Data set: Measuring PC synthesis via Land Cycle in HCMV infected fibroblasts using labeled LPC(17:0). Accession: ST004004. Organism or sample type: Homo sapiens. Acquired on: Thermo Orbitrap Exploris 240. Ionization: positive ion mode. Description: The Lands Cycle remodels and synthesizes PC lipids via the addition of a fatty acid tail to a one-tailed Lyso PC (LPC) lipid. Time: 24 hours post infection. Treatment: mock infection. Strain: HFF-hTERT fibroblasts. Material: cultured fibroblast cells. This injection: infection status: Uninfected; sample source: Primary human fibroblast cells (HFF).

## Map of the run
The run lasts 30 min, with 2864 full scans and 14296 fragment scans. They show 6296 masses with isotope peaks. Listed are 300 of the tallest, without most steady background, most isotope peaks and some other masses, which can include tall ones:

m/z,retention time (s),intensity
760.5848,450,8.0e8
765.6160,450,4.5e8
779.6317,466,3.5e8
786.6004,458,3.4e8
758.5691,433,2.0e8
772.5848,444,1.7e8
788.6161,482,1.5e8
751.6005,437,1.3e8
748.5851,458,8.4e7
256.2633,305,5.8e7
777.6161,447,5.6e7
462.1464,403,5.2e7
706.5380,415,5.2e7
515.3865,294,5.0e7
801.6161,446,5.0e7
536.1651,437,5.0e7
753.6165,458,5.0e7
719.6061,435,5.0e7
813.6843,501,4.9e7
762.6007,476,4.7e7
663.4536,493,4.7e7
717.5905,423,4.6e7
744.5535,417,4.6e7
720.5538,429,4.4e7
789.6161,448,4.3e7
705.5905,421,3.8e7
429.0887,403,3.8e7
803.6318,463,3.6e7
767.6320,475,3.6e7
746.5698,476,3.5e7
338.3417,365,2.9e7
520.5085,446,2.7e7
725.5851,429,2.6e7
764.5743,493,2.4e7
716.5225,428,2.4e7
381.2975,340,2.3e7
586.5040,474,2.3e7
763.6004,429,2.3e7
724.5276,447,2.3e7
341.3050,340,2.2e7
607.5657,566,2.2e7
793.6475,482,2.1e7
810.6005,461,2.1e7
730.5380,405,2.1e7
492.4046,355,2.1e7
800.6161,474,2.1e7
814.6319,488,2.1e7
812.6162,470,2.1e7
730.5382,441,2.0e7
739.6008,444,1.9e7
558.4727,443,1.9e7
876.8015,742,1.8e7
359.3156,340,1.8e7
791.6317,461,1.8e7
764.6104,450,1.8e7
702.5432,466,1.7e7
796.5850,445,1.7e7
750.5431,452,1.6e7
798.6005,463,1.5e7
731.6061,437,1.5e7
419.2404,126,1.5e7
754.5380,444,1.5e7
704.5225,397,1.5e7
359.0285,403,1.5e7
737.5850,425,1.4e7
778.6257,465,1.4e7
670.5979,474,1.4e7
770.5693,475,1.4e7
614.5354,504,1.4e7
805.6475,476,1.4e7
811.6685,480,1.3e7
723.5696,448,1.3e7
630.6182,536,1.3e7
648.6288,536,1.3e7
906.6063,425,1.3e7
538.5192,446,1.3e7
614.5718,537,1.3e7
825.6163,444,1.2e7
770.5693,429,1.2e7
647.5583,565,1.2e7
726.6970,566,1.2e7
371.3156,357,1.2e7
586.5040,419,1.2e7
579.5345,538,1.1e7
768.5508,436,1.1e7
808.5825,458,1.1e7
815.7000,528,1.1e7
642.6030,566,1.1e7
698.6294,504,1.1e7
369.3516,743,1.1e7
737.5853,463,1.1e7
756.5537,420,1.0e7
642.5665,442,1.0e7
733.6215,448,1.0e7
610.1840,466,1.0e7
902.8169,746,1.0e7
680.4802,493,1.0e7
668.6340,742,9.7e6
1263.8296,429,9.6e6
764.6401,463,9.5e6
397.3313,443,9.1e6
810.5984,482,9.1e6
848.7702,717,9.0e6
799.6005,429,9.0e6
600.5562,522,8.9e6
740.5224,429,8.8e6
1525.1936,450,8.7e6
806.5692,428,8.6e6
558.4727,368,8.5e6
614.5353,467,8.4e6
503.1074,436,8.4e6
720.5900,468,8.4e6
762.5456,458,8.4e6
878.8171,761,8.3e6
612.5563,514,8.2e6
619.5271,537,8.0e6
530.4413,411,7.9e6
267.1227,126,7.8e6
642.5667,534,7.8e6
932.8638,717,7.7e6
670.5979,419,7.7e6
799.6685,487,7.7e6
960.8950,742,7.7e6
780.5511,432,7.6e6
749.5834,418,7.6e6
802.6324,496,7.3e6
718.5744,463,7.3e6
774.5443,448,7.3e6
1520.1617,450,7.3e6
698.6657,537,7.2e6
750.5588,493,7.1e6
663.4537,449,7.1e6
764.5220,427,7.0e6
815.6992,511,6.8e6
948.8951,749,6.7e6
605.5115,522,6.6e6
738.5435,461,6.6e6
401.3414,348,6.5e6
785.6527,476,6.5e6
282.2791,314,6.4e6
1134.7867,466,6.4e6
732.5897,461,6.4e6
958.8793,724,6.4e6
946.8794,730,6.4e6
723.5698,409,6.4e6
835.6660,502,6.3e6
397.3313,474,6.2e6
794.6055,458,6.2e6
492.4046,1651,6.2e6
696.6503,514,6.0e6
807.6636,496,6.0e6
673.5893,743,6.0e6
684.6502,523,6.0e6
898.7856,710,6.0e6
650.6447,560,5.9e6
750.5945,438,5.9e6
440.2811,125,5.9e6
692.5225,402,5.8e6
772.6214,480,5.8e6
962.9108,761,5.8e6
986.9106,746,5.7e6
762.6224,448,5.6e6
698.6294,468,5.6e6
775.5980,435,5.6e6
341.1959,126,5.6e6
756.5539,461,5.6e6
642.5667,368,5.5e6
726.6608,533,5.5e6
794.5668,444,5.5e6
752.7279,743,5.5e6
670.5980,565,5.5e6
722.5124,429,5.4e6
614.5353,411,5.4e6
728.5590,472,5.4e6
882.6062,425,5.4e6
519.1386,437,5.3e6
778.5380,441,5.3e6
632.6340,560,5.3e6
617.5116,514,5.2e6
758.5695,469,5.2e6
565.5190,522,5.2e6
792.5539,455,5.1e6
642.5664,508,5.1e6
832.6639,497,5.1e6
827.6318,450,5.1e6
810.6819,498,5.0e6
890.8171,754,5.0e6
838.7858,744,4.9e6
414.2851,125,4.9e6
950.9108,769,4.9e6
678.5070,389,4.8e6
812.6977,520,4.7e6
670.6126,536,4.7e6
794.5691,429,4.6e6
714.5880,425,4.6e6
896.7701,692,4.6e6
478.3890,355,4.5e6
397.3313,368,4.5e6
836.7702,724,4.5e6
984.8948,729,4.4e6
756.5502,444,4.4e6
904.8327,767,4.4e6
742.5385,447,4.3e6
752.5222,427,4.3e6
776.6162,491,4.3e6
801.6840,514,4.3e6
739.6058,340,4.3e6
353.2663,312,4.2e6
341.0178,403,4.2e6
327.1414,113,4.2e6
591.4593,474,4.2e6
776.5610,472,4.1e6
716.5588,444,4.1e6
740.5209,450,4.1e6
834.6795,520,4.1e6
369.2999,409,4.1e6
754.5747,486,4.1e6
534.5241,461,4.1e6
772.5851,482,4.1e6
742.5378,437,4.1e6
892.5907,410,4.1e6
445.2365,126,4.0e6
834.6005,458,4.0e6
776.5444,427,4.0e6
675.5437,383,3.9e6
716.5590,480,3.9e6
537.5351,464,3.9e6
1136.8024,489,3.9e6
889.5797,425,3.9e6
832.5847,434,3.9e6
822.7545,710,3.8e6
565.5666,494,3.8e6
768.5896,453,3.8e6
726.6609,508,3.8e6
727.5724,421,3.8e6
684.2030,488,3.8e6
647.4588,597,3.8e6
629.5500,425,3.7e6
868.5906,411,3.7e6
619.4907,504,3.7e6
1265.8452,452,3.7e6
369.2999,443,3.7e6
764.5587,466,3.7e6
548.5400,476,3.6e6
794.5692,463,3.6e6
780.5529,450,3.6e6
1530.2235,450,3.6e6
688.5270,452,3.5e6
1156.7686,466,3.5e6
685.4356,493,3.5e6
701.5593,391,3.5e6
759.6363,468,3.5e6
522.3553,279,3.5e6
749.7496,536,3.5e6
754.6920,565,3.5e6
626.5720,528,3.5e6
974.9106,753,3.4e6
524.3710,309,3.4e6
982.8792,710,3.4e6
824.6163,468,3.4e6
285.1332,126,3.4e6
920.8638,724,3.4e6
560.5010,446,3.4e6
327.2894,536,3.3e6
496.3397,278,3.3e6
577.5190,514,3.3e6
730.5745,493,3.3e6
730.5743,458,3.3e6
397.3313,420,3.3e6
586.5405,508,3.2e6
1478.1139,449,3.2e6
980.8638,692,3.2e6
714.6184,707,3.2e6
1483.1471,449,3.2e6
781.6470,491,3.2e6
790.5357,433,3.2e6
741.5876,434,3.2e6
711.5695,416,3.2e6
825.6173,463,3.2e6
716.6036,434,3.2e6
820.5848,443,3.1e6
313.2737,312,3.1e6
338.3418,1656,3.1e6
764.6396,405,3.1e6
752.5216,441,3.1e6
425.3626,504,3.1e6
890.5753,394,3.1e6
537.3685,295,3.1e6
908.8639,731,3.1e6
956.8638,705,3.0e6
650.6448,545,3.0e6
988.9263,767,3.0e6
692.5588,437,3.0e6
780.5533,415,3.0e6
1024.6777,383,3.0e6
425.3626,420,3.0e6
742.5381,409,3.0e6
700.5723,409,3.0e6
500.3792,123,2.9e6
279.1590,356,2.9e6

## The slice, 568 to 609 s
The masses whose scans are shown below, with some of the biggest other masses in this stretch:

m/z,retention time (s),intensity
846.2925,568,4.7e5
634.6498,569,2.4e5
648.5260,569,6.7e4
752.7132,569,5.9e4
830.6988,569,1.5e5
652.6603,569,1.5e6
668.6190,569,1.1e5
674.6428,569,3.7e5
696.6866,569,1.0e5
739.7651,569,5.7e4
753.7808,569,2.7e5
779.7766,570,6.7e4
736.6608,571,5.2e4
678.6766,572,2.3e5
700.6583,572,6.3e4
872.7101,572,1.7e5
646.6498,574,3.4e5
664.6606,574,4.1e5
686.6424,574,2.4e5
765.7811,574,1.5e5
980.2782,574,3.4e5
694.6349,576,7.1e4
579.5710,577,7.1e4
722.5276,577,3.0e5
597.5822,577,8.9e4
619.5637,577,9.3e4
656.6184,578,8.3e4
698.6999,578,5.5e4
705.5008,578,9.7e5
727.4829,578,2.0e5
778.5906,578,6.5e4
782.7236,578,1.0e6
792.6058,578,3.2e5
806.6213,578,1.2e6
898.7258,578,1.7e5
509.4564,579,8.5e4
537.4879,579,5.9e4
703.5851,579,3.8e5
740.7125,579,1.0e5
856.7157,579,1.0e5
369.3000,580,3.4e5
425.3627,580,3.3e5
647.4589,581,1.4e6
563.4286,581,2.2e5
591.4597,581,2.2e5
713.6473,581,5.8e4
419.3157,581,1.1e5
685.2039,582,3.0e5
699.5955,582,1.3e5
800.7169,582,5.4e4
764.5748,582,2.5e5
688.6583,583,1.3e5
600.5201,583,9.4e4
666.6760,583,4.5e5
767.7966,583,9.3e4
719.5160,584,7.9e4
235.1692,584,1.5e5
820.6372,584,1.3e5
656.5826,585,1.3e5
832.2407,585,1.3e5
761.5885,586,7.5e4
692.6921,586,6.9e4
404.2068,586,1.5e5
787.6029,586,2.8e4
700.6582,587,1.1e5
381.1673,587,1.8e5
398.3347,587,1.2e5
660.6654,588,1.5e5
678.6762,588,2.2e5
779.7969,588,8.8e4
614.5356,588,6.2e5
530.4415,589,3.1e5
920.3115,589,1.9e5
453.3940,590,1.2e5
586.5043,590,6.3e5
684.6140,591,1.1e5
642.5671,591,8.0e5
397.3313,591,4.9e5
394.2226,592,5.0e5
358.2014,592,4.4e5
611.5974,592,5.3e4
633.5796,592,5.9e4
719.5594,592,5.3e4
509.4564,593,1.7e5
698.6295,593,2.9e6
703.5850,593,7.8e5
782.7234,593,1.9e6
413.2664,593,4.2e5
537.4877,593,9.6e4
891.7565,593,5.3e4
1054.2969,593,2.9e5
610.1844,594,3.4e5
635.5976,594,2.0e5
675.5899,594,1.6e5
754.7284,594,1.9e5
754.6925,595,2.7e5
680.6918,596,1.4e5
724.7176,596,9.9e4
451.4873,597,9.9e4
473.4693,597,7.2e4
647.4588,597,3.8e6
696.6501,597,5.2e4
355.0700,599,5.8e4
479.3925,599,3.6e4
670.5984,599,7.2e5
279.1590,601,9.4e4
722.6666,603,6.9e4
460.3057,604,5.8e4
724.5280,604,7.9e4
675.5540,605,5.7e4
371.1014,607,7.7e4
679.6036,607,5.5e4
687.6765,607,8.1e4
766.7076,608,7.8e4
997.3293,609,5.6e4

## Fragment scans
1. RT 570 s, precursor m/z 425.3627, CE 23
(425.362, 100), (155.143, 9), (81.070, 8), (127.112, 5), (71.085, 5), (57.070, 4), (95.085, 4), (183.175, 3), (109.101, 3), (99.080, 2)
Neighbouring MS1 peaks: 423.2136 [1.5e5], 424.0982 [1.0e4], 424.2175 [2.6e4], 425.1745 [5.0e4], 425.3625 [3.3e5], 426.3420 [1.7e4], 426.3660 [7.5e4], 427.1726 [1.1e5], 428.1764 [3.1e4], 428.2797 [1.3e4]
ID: The ion is C26H49O4+. Possibly formed in the source.
Peak formulas, by exact mass: 57.070 C4H9+; 71.085 C5H11+; 81.070 C6H9+; 95.085 C7H11+; 99.080 C6H11O+; 109.101 C8H13+; 127.112 C8H15O+; 155.143 C10H19O+; 183.175 C12H23O+; 425.362 C26H49O4+ precursor

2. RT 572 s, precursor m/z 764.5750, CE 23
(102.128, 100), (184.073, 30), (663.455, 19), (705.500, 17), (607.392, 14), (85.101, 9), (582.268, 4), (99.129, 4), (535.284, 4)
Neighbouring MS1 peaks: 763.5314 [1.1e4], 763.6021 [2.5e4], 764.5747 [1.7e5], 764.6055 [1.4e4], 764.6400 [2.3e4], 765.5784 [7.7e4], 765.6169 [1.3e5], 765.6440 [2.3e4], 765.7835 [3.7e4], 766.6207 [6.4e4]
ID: Losses from the precursor: C3H9N to 705.500. No confident formula. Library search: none.

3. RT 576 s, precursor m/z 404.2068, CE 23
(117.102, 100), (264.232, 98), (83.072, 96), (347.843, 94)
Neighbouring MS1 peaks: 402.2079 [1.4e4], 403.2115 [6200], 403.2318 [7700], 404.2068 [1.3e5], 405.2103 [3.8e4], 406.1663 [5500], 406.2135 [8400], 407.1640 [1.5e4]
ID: Ion formula probably C22H30NO6+.

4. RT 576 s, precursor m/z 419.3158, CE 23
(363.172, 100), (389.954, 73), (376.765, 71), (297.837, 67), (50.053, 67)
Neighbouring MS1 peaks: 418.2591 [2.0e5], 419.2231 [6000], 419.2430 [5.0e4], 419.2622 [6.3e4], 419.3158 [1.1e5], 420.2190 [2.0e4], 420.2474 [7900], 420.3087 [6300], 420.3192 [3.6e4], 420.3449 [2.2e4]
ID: Ion formula probably C26H43O4+. A better scan would help confirm this. Some main peaks are unassigned, so the spectrum may be mixed. The spectrum may be mixed.

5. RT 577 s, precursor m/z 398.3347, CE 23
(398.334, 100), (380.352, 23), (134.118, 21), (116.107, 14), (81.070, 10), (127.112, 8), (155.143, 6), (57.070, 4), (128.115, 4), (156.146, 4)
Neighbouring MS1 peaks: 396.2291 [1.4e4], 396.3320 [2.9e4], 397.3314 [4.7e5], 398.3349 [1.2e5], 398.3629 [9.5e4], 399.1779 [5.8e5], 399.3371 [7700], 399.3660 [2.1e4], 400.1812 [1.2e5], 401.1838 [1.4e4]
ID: The ion is C24H45O4+. What was isolated is the M+1 isotope of that ion.

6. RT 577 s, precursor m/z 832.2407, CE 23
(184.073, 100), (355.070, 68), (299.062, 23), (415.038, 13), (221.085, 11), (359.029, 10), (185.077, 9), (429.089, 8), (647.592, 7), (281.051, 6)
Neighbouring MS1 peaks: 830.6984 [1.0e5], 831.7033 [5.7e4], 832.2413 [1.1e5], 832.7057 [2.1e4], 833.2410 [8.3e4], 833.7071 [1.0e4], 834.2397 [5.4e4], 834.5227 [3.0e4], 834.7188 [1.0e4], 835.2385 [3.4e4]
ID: Likely siloxane background ion.

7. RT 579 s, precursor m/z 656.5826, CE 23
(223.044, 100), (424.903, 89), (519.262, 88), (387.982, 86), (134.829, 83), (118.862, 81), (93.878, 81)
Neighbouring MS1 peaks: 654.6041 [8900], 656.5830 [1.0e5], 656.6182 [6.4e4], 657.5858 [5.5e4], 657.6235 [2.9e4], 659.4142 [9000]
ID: Likely inorganic or metal-containing ion.

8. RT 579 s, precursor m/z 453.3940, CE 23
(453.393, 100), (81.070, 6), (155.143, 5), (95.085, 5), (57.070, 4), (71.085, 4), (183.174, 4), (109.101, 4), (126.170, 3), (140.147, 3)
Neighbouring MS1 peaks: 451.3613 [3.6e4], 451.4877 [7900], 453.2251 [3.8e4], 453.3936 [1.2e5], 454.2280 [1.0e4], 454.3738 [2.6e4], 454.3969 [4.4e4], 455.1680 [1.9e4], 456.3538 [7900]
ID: Ion formula probably C28H53O4+.
Peak formulas, by exact mass: 57.070 C4H9+; 71.085 C5H11+; 81.070 C6H9+; 95.085 C7H11+; 109.101 C8H13+; 155.143 C10H19O+; 183.174 C12H23O+; 453.393 C28H53O4+ precursor

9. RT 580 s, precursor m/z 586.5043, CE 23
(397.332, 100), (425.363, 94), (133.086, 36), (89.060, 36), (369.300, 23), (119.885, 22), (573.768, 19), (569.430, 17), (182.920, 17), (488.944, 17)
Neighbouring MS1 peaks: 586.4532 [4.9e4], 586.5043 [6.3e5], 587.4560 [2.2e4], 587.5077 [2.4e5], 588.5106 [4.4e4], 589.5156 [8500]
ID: C34H68NO6+; most likely C34H64O6 as [M+NH4]+. No structure assigned. Class: Glycerolipids. A better scan would help confirm this.
Peak formulas, by exact mass: 369.300 C22H41O4+; 397.332 C24H45O4+; 425.363 C26H49O4+

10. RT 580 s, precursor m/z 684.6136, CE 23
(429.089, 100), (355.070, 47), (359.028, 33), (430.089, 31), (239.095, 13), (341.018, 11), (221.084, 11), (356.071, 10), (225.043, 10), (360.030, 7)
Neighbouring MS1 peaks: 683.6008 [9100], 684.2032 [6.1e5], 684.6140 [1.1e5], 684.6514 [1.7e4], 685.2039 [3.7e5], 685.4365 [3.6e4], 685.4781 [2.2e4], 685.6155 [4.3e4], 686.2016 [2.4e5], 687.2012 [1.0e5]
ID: Likely siloxane background ion. The spectrum may be mixed.

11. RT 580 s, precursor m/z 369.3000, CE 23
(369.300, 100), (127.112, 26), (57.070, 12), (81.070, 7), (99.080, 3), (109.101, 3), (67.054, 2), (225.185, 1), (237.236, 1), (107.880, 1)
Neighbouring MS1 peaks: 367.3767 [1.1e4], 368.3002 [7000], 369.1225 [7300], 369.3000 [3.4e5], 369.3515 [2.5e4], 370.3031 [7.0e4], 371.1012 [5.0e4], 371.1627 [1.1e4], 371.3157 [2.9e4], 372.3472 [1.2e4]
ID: The ion is C22H41O4+. Class: Fatty Acyls.
Peak formulas, by exact mass: 57.070 C4H9+; 67.054 C5H7+; 81.070 C6H9+; 99.080 C6H11O+; 109.101 C8H13+; 127.112 C8H15O+; 225.185 C14H25O2+; 369.300 C22H41O4+ precursor

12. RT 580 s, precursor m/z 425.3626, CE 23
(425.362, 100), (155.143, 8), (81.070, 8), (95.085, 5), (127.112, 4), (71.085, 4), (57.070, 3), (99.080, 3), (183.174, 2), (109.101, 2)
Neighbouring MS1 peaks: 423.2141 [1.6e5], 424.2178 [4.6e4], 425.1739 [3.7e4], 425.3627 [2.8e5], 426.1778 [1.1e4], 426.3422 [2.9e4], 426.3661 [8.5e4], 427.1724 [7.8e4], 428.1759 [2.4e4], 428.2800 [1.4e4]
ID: The ion is C26H49O4+. Possibly formed in the source.
Peak formulas, by exact mass: 57.070 C4H9+; 71.085 C5H11+; 81.070 C6H9+; 95.085 C7H11+; 99.080 C6H11O+; 109.101 C8H13+; 127.112 C8H15O+; 155.143 C10H19O+; 183.174 C12H23O+; 425.362 C26H49O4+ precursor

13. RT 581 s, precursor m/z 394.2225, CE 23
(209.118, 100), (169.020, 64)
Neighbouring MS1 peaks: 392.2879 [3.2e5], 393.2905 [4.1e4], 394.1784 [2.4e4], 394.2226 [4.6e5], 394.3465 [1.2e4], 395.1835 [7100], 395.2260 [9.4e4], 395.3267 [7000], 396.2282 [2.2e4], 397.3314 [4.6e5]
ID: Ion formula probably C21H32NO6+. This ion alone may not settle the call.
Peak formulas, by exact mass: 209.118 C12H17O3+

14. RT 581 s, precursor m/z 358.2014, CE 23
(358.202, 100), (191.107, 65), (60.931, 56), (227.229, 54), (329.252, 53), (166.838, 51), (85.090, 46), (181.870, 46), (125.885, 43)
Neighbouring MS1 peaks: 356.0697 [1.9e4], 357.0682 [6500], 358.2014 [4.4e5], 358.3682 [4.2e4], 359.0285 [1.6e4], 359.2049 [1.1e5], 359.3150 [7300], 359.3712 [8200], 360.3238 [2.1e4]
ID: Ion formula probably C21H28NO4+.

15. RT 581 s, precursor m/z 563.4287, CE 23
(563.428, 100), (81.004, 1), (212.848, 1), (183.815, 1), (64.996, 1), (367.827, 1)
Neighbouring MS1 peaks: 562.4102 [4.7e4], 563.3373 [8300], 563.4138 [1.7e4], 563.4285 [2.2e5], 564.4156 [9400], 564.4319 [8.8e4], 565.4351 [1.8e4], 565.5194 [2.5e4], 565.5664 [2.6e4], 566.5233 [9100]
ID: The ion is C32H60NaO6+. This ion alone may not settle the call.

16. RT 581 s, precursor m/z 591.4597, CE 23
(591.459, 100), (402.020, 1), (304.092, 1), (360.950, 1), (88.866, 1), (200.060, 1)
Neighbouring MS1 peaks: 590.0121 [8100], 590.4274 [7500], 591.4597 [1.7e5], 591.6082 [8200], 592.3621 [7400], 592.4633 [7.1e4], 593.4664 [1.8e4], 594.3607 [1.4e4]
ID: Ion formula probably C34H64NaO6+. A better scan would help confirm this.

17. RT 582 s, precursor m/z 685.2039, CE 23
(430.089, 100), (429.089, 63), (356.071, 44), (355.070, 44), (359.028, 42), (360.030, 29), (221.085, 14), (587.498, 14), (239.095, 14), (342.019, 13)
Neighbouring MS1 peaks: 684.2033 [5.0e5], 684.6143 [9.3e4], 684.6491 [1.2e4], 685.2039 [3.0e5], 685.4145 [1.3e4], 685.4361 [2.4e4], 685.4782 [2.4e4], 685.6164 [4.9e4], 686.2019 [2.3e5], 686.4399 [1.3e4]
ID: Likely siloxane background ion.

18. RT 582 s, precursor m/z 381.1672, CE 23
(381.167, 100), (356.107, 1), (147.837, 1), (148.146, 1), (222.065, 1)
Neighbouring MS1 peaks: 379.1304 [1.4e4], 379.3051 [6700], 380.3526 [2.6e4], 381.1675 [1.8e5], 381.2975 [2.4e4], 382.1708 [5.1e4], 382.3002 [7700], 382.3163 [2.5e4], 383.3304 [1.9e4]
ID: Ion formula probably C21H26NaO5+. This ion alone may not settle the call.

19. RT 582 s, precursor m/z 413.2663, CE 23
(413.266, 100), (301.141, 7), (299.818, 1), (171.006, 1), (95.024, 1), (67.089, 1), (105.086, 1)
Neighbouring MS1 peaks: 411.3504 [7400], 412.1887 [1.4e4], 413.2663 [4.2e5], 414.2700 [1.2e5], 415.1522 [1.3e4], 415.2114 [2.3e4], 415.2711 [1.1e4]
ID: Tentatively Dioctyl Phthalate, CCCCCCCCOC(=O)c1ccccc1C(=O)OCCCCCCCC or a related isomer (C24H38O4, [M+Na]+).
Peak formulas, by exact mass: 301.141 C16H22NaO4+; 413.266 C24H38NaO4+ precursor

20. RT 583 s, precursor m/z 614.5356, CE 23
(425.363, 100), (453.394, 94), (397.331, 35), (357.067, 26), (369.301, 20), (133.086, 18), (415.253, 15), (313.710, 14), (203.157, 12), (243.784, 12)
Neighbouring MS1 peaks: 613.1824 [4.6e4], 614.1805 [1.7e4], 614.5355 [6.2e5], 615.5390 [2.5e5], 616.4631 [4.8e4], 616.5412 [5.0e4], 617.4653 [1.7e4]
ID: C36H72NO6+; most likely C36H68O6 as [M+NH4]+. No structure assigned. Class: Glycerolipids.
Peak formulas, by exact mass: 397.331 C24H45O4+; 425.363 C26H49O4+; 453.394 C28H53O4+

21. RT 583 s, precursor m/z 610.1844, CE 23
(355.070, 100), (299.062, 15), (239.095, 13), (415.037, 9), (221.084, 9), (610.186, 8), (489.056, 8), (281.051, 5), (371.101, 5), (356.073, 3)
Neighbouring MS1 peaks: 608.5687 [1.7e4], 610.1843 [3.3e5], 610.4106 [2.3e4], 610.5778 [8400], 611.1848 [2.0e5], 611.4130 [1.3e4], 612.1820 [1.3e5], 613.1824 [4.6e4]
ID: Likely siloxane background ion.

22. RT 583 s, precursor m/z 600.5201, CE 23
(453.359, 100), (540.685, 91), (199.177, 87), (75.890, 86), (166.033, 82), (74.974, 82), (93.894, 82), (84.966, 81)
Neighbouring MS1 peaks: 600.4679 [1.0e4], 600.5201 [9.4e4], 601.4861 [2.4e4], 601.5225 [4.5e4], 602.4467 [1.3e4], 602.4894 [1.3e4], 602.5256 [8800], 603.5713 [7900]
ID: Likely inorganic or metal-containing ion.

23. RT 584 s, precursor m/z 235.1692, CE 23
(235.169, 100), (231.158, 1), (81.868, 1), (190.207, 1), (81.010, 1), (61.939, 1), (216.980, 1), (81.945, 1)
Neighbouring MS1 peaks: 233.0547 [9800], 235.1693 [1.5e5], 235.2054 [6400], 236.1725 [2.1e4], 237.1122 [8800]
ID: The ion is C15H23O2+. A better scan would help confirm this.

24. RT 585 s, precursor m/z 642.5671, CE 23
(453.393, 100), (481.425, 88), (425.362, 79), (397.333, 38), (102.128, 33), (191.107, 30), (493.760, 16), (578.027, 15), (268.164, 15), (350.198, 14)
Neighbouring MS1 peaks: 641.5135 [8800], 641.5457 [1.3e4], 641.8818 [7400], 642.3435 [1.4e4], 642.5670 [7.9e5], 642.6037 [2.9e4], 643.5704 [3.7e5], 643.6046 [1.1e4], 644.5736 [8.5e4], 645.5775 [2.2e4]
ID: The ion is C38H76NO6+. Class: Glycerolipids.
Peak formulas, by exact mass: 191.107 C12H15O2+; 425.362 C26H49O4+; 453.393 C28H53O4+; 481.425 C30H57O4+

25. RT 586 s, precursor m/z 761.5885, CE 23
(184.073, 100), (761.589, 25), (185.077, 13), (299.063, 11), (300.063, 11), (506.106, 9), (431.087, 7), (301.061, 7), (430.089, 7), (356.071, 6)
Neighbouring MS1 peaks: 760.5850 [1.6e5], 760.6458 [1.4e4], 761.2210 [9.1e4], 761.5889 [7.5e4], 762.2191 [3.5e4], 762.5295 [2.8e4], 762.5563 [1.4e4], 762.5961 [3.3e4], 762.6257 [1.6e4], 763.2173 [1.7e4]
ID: Lipid PC 34:1 (C42H82NO8P, [M+H]+); chains and positions are not fixed. What was isolated is the M+1 isotope of that ion. The spectrum may be mixed.

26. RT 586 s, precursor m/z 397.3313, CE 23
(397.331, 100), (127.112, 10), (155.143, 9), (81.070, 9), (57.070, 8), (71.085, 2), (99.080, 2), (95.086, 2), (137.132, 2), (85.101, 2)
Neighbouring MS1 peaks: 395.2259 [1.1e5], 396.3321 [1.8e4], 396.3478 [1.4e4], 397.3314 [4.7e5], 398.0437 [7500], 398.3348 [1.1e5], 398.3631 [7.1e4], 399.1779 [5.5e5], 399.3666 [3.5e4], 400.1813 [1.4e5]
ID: The ion is C24H45O4+. Class: Fatty Acyls. Possibly formed in the source.
Peak formulas, by exact mass: 57.070 C4H9+; 71.085 C5H11+; 81.070 C6H9+; 85.101 C6H13+; 95.086 C7H11+; 99.080 C6H11O+; 127.112 C8H15O+; 137.132 C10H17+; 155.143 C10H19O+; 397.331 C24H45O4+ precursor

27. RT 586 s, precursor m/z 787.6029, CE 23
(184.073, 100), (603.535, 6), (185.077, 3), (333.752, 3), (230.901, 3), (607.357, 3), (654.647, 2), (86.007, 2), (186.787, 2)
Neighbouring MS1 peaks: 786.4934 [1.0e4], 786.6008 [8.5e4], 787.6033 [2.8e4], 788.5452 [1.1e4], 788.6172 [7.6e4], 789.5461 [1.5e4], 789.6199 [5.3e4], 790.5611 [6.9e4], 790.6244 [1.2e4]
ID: The ion is C44H85NO8P+. Class: Glycerophospholipids. What was isolated is the M+1 isotope of that ion.

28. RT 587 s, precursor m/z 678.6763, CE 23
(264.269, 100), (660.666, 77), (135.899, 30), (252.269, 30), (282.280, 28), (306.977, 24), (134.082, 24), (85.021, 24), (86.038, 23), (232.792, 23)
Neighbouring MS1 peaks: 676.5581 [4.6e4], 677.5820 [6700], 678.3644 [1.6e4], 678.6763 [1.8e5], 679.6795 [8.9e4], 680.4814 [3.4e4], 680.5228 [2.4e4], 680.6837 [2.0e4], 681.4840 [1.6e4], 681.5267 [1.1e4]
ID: Level 3: Cer 18:1;O2/26:0 | C44H87NO3 | [M+H]+. Double-bond positions are not determined.
Peak formulas, by exact mass: 134.082 C5H12NO3+; 252.269 C17H34N+; 264.269 C18H34N+; 660.666 C44H86NO2+ (loss of H2O)

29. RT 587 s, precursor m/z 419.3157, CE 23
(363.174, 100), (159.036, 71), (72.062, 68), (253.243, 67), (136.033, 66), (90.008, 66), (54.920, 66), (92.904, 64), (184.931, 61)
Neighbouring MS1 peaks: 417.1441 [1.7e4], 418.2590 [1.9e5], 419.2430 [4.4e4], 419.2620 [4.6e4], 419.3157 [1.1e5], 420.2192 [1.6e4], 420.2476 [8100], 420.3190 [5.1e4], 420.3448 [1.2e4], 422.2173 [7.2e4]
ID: Ion formula probably C26H43O4+. A better scan would help confirm this. Some main peaks are unassigned, so the spectrum may be mixed.

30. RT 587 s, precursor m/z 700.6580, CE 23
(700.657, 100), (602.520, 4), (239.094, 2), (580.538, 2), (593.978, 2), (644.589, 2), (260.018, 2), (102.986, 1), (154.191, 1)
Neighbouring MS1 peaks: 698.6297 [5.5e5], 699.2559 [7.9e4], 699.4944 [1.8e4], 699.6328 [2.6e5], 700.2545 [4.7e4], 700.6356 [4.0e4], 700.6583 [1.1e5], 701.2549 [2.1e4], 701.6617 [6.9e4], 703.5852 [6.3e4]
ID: Elutes with scan 28, and the two masses fit one molecule, C44H87NO3, as [M+H]+ there and [M+Na]+ here. The ion is then C44H87NNaO3+.

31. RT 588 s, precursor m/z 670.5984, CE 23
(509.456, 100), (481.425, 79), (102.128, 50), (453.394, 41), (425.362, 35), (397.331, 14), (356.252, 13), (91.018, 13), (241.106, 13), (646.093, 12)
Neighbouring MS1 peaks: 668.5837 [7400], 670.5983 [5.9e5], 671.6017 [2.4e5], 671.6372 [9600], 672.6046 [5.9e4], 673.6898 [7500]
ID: The ion is C40H80NO6+. Class: Glycerolipids.
Peak formulas, by exact mass: 241.106 C12H17O5+; 397.331 C24H45O4+; 425.362 C26H49O4+; 453.394 C28H53O4+; 481.425 C30H57O4+; 509.456 C32H61O4+

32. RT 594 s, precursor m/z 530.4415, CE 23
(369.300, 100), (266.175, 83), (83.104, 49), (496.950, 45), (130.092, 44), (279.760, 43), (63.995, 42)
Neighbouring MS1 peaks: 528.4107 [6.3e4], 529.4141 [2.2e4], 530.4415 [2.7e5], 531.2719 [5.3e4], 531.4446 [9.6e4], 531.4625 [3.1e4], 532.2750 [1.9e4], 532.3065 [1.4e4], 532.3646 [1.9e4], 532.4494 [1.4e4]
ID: Ion formula probably C30H60NO6+. A better scan would help confirm this.
Peak formulas, by exact mass: 63.995 C4O+•; 266.175 C15H24NO3+; 369.300 C22H41O4+

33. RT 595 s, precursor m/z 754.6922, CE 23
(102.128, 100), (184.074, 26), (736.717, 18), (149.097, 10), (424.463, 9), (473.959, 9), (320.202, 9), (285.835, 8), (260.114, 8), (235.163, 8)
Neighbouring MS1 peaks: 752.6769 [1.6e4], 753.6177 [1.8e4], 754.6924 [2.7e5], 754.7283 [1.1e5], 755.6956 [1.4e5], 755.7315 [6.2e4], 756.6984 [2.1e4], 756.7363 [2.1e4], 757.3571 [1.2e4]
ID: Ion formula probably C46H92NO6+.
Peak formulas, by exact mass: 102.128 C6H16N+

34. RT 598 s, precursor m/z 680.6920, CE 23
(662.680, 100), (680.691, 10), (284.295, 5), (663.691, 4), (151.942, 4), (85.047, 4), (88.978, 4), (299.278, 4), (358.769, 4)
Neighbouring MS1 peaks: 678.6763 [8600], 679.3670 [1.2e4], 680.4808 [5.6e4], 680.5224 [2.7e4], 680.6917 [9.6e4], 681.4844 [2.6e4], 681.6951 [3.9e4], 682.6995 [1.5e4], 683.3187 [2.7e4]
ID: Tentatively the lipid Cer 44:0;O2 (C44H89NO3, [M+H]+).
Peak formulas, by exact mass: 284.295 C18H38NO+; 662.680 C44H88NO2+ (loss of H2O); 680.691 C44H90NO3+ precursor

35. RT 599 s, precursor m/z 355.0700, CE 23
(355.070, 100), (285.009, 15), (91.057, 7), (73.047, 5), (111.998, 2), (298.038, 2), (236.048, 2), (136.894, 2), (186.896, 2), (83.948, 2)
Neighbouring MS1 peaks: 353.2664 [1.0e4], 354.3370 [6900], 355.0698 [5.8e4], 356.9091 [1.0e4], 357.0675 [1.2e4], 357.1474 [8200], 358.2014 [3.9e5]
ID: Likely siloxane background ion.

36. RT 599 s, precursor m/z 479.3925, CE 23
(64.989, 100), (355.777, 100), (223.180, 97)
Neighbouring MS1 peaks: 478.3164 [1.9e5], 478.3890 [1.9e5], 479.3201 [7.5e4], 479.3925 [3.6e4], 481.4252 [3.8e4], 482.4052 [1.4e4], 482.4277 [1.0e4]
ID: Ion formula probably C29H52NO4+. What was isolated is the M+1 isotope of that ion. The spectrum may be mixed.

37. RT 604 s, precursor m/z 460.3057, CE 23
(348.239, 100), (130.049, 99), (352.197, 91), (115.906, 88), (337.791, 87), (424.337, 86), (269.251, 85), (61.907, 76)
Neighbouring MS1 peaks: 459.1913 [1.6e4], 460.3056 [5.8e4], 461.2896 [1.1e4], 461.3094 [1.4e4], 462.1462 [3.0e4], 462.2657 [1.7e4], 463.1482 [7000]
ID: Ion formula probably C27H42NO5+. This ion alone may not settle the call. Some main peaks are unassigned, so the spectrum may be mixed.

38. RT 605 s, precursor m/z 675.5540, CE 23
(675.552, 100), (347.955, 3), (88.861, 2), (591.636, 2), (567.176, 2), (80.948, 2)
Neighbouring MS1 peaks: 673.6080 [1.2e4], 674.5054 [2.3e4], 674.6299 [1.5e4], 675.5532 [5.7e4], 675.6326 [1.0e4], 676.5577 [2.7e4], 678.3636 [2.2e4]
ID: The ion is C40H76NaO6+. This ion alone may not settle the call.

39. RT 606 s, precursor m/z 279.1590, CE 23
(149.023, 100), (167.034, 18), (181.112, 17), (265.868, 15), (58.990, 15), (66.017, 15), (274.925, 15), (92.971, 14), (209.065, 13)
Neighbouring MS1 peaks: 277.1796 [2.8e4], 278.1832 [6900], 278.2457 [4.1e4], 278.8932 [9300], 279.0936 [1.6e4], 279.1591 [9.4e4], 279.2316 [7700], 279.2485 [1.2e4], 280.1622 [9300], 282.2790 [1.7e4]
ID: C16H23O4+; most likely C16H22O4 as [M+H]+. No structure assigned. Class: Benzene and substituted derivatives.
Peak formulas, by exact mass: 149.023 C8H5O3+; 167.034 C8H7O4+
Structure candidates for C16H22O4 [M+H]+, most likely first: Diisobutyl phthalate, CC(C)COC(=O)c1ccccc1C(=O)OCC(C)C 0.21; Dibutyl phthalate, CCCCOC(=O)c1ccccc1C(=O)OCCCC 0.04; Octyl hydrogen phthalate, CCCCCCCCOC(=O)c1ccccc1C(=O)O 0.04; not listed 0.71

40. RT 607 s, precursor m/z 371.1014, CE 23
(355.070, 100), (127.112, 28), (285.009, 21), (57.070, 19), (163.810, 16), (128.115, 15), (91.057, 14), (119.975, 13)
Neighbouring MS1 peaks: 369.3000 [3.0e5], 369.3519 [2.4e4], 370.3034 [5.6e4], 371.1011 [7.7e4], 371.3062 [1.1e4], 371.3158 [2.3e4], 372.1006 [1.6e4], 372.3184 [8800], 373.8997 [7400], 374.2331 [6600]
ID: No confident formula. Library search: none.

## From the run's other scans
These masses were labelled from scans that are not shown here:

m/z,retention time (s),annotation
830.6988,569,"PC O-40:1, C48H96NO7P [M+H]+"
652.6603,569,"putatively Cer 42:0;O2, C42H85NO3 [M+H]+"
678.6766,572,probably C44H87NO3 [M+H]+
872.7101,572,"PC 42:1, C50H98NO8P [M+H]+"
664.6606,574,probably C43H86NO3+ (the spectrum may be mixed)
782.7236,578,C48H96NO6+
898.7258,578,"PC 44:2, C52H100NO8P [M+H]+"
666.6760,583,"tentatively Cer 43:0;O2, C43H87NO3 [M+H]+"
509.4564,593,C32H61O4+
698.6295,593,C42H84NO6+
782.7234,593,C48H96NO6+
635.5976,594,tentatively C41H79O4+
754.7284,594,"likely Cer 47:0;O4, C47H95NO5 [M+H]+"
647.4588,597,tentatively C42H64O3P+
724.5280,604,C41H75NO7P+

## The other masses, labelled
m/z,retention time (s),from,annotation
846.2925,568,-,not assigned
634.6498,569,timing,probably [M+H-H2O]+ of the molecule that gives 652.6603 (putatively Cer 42:0;O2)
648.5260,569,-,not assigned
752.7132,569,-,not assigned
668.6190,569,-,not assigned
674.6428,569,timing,probably [M+Na]+ of the molecule that gives 652.6603 (putatively Cer 42:0;O2)
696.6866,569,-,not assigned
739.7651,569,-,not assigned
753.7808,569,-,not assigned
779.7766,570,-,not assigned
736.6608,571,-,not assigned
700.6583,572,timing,probably [M+Na]+ of the molecule that gives 678.6766 (C44H87NO3)
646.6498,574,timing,probably [M+H-H2O]+ of the molecule that gives 664.6606 (C43H85NO3)
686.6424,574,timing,probably [M+Na]+ of the molecule that gives 664.6606 (C43H85NO3)
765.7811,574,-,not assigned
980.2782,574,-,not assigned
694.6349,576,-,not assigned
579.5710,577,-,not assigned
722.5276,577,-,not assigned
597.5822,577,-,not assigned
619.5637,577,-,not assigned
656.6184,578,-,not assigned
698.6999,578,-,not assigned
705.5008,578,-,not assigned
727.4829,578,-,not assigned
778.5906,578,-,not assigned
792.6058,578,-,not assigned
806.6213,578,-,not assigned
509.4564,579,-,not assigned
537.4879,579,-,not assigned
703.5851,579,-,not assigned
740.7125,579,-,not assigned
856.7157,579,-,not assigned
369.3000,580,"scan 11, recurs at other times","C22H41O4+ (perhaps background, or a peak's tail)"
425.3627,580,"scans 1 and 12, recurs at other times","C26H49O4+ (perhaps background, or a peak's tail)"
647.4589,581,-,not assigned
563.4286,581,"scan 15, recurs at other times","probably C32H60NaO6+ (perhaps background, or a peak's tail)"
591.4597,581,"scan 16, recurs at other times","tentatively C34H64NaO6+ (perhaps background, or a peak's tail)"
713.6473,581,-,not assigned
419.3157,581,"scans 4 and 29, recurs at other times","tentatively C26H43O4+ (the spectrum may be mixed) (perhaps background, or a peak's tail)"
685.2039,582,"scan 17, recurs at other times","probably a siloxane background ion (perhaps background, or a peak's tail)"
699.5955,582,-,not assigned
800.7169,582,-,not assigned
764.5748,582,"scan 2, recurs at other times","not assigned (perhaps background, or a peak's tail)"
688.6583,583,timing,probably [M+Na]+ of the molecule that gives 666.6760 (tentatively Cer 43:0;O2)
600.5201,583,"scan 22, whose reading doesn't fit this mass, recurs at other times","not assigned (perhaps background, or a peak's tail)"
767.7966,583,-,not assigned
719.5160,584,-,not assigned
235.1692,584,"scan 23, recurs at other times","probably C15H23O2+ (perhaps background, or a peak's tail)"
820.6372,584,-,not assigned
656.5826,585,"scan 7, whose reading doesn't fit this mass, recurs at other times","not assigned (perhaps background, or a peak's tail)"
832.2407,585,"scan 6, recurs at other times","probably a siloxane background ion (perhaps background, or a peak's tail)"
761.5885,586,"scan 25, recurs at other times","perhaps an isotope peak of C42H83NO8P+ (perhaps background, or a peak's tail)"
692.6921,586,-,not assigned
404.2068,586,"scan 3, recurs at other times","tentatively C22H30NO6+ (perhaps background, or a peak's tail)"
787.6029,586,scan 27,perhaps an isotope peak of C44H85NO8P+
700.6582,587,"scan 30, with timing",probably [M+Na]+ of the molecule that gives 678.6762 (Cer 18:1;O2/26:0)
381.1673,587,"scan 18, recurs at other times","tentatively C21H26NaO5+ (perhaps background, or a peak's tail)"
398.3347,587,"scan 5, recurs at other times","perhaps an isotope peak of C24H45O4+ (perhaps background, or a peak's tail)"
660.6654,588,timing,probably [M+H-H2O]+ of the molecule that gives 678.6762 (Cer 18:1;O2/26:0)
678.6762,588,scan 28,"Cer 18:1;O2/26:0, C44H87NO3 [M+H]+"
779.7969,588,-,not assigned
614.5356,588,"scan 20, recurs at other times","probably C36H68O6 [M+NH4]+ (perhaps background, or a peak's tail)"
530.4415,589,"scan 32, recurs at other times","tentatively C30H60NO6+ (perhaps background, or a peak's tail)"
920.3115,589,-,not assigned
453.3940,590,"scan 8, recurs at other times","tentatively C28H53O4+ (perhaps background, or a peak's tail)"
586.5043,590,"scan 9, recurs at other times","probably C34H64O6 [M+NH4]+ (perhaps background, or a peak's tail)"
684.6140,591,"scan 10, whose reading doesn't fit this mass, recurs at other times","not assigned (perhaps background, or a peak's tail)"
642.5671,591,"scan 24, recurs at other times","C38H76NO6+ (perhaps background, or a peak's tail)"
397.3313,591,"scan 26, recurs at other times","C24H45O4+ (perhaps background, or a peak's tail)"
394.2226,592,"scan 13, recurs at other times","tentatively C21H32NO6+ (perhaps background, or a peak's tail)"
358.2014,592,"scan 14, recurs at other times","tentatively C21H28NO4+ (perhaps background, or a peak's tail)"
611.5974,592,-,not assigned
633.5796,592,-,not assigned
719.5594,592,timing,probably [M+K]+ of the molecule that gives 698.6295 (C42H80O6)
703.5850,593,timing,probably [M+Na]+ of the molecule that gives 698.6295 (C42H80O6)
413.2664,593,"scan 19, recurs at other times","tentatively Dioctyl Phthalate or an isomer, C24H38O4 [M+Na]+, usually a lab contaminant (perhaps background, or a peak's tail)"
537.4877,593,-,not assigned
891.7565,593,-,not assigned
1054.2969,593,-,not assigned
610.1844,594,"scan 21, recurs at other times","probably a siloxane background ion (perhaps background, or a peak's tail)"
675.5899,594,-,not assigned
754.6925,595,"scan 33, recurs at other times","tentatively C46H92NO6+ (perhaps background, or a peak's tail)"
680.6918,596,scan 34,"tentatively Cer 44:0;O2, C44H89NO3 [M+H]+"
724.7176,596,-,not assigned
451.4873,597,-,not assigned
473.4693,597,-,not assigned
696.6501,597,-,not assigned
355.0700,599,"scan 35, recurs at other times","probably a siloxane background ion (perhaps background, or a peak's tail)"
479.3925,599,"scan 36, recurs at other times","perhaps an isotope peak of C29H52NO4+ (perhaps background, or a peak's tail)"
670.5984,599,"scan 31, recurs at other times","C40H80NO6+ (perhaps background, or a peak's tail)"
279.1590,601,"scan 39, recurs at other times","probably C16H22O4 [M+H]+ (perhaps background, or a peak's tail)"
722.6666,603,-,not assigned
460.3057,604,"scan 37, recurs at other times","tentatively C27H42NO5+ (the spectrum may be mixed) (perhaps background, or a peak's tail)"
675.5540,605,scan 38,probably C40H76NaO6+
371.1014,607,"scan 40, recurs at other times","not assigned (perhaps background, or a peak's tail)"
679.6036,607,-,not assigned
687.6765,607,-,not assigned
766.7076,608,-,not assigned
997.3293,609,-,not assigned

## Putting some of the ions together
- At 569 s, 3 masses probably come from one molecule, putatively Cer 42:0;O2 (C42H85NO3): 652.6603 [M+H]+, 674.6428 [M+Na]+ and 634.6498 [M+H-H2O]+.
- At 572 s, 2 masses probably come from one molecule, C44H87NO3: 678.6766 [M+H]+ and 700.6583 [M+Na]+.
- At 574 s, 3 masses probably come from one molecule, C43H85NO3: 664.6606 [M+H]+, 686.6424 [M+Na]+ and 646.6498 [M+H-H2O]+.
- At 583 s, 2 masses probably come from one molecule, tentatively Cer 43:0;O2 (C43H87NO3): 666.6760 [M+H]+ and 688.6583 [M+Na]+.
- At 588 s, 3 masses probably come from one molecule, Cer 18:1;O2/26:0 (C44H87NO3): 678.6762 [M+H]+, 700.6582 [M+Na]+ and 660.6654 [M+H-H2O]+.
- At 593 s, 3 masses probably come from one molecule, C42H80O6: 698.6295 [M+NH4]+, 703.5850 [M+Na]+ and 719.5594 [M+K]+.